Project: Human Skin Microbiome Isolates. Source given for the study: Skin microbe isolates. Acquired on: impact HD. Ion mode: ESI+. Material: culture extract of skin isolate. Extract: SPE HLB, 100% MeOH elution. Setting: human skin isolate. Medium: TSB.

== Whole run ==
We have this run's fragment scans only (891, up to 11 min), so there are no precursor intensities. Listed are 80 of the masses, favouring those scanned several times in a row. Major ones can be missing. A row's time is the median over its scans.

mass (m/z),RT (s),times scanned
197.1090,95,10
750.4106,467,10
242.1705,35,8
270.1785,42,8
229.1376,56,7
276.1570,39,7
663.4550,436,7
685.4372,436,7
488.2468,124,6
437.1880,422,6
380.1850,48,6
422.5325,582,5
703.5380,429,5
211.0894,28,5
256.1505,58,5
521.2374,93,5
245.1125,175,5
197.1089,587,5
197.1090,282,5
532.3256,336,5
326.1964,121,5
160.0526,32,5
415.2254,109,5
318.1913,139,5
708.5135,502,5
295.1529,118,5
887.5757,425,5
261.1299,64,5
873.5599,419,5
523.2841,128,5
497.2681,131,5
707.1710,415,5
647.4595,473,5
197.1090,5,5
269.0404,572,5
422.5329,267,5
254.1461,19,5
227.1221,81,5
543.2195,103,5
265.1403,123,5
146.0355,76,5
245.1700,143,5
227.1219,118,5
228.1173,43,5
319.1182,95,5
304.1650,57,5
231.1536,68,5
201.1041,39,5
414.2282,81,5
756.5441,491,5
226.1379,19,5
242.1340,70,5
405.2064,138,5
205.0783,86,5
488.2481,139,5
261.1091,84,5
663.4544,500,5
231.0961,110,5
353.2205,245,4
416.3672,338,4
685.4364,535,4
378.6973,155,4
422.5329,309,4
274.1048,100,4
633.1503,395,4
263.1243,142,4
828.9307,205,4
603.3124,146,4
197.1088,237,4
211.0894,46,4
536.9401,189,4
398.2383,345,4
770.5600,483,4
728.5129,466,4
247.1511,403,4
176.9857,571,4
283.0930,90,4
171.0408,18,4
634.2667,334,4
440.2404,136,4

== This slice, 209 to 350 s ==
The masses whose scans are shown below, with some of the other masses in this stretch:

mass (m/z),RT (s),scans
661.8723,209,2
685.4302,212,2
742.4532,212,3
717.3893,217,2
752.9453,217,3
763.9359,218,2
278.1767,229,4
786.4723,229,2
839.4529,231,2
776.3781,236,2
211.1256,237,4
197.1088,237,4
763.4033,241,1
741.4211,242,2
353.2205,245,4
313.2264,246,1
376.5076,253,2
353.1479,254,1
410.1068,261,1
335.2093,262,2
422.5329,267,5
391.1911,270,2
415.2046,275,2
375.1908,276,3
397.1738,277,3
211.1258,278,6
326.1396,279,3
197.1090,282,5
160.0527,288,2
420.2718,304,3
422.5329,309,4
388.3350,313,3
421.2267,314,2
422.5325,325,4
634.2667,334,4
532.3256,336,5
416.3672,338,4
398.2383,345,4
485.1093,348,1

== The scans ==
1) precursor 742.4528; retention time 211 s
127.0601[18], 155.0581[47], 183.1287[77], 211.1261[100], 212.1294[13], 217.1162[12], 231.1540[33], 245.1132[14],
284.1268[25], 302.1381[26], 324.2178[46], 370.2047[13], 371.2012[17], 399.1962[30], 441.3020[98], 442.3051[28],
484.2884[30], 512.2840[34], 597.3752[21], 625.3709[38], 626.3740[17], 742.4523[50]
Best ion formula, uncertain: C38H60N7O8+. The call may need more than this one scan. (p = 0.51).
Candidates for C38H59N7O8 [M+H]+, with the chance of each:
CCC(C)C(NC(=O)C(NC(=O)C1CCCN1C(=O)C(Cc1ccccc1)NC(=O)C1CCCN1C(=O)CN)C(C)CC)C(=O)NC(C(=O)O)C(C)C, p=0.11
CCC(C)C(NC(=O)C1CCCN1C(=O)C(Cc1ccccc1)NC(=O)C1CCCN1C(=O)CN)C(=O)NC(CC(C)C)C(=O)NC(C(=O)O)C(C)C, p=0.06
not listed, p=0.83

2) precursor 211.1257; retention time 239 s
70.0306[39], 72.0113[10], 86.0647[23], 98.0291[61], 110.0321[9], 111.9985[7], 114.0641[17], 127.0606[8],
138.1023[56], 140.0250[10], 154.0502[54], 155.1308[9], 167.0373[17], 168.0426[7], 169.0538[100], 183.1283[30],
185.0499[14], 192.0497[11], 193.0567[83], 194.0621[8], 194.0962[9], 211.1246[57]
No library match. Formula: undetermined.

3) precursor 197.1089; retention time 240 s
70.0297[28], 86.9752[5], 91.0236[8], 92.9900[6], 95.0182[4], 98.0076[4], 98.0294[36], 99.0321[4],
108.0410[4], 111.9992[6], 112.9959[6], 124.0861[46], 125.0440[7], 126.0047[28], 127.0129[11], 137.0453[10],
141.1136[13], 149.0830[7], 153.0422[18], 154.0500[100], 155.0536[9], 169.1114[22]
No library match. Formula: undetermined.

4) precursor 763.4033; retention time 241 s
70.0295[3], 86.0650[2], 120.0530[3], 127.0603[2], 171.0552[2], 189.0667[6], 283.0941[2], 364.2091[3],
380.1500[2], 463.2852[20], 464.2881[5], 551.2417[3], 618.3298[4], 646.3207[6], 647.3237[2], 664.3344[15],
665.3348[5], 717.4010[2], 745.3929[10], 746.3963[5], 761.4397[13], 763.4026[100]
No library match. Formula: undetermined. Losses from the precursor: H2O to 745.3929.

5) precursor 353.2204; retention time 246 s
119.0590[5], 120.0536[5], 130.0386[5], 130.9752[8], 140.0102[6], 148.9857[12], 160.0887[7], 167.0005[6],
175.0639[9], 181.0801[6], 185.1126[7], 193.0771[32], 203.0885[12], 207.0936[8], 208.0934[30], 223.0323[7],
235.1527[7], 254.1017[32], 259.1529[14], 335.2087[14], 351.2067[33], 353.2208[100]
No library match. Formula: undetermined. Losses from the precursor: H2O to 335.2087.

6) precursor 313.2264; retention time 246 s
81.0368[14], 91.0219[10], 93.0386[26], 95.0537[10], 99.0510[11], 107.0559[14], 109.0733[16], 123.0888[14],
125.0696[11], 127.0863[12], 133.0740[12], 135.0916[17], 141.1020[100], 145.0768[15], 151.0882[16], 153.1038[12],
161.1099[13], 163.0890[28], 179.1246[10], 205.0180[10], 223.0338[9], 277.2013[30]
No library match. Formula: undetermined. Small ions: 141.1020 C7H13N2O+, 135.0916 C8H11N2+, 127.0863 C6H11N2O+.

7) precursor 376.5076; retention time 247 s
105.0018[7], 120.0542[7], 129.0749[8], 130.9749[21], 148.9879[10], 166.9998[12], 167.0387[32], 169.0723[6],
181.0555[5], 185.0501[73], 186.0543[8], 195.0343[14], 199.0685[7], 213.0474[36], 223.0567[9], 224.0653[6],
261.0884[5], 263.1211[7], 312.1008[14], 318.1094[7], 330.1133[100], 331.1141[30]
Reads as inorganic or metal-containing ion. A better scan would help confirm this. (p = 0.78)

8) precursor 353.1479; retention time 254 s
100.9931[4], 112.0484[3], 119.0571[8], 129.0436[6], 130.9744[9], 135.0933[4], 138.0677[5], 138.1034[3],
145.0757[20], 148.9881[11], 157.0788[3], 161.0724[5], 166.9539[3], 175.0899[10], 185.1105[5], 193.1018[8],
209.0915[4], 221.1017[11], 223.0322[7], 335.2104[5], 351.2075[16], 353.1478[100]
Best ion formula, uncertain: C18H22N2NaO4+. A better scan would help confirm this.

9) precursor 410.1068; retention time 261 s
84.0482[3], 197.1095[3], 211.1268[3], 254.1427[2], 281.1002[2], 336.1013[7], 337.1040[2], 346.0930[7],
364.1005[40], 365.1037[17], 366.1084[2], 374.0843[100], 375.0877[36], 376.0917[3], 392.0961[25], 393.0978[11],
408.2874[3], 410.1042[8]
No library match. Formula: undetermined. Losses from the precursor: H2O to 392.0961, 2 H2O to 374.0843, CH2O2 to 364.1005.

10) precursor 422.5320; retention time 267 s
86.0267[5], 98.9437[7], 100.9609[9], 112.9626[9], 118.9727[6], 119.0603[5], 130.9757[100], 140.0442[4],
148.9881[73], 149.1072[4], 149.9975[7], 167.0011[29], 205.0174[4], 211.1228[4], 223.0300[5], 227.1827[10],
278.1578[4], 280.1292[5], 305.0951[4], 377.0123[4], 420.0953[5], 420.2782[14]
Reads as inorganic or metal-containing ion. (p = 0.80)

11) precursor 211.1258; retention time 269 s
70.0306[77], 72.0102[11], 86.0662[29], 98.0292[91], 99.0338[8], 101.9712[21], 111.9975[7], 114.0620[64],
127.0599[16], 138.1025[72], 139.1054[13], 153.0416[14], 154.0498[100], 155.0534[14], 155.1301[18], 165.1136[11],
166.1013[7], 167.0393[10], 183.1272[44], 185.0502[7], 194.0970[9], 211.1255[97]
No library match. Formula: undetermined.

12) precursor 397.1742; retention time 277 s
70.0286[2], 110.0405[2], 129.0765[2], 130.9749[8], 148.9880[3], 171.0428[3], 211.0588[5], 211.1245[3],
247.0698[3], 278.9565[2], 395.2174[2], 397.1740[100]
Best ion formula, uncertain: C20H26N2NaO5+. A better scan would help confirm this.

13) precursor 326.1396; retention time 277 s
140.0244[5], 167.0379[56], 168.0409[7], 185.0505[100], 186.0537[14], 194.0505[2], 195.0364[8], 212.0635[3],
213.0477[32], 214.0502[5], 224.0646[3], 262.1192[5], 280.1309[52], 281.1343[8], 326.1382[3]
Best ion formula, uncertain: C19H20NO4+. Much of the strong signal is not assigned to this ion.

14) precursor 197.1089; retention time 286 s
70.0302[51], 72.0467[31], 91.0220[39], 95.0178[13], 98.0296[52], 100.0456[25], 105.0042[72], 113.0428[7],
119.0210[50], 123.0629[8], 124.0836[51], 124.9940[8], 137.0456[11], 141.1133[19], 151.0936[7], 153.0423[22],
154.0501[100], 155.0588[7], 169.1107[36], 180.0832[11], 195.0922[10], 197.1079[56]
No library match. Formula: undetermined. Losses from the precursor: NH3 to 180.0832.

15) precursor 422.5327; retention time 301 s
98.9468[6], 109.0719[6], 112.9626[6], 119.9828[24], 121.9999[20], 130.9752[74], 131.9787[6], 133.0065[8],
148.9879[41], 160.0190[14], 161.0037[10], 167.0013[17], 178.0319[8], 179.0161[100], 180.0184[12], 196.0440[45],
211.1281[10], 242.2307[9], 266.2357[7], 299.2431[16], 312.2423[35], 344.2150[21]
Reads as inorganic or metal-containing ion. A better scan would help confirm this. (p = 0.78)

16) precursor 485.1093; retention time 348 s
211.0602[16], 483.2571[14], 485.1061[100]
Reads as siloxane background ion. A better scan would help confirm this. (p = 0.93)

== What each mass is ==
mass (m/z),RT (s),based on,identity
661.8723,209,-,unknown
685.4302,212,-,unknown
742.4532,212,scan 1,tentatively C38H60N7O8+
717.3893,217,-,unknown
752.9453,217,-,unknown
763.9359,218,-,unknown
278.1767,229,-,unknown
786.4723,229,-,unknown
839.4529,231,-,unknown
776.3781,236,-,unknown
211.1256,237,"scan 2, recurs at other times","unknown (perhaps background, or a peak's tail)"
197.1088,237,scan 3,unknown
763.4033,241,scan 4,unknown
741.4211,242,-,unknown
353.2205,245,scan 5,unknown
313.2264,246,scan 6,unknown
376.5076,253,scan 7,probably an inorganic or metal-containing ion
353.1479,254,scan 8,tentatively C18H22N2NaO4+
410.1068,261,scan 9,unknown
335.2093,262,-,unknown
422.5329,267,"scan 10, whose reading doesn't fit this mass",unknown
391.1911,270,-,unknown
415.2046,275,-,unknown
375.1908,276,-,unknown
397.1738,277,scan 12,tentatively C20H26N2NaO5+
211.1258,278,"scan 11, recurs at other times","unknown (perhaps background, or a peak's tail)"
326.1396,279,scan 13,tentatively C19H20NO4+ (the spectrum may be mixed)
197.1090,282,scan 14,unknown
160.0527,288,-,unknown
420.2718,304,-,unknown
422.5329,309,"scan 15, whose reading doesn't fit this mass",unknown
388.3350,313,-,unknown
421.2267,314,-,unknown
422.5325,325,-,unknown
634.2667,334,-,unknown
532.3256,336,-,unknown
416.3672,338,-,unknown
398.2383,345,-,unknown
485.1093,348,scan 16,probably a siloxane background ion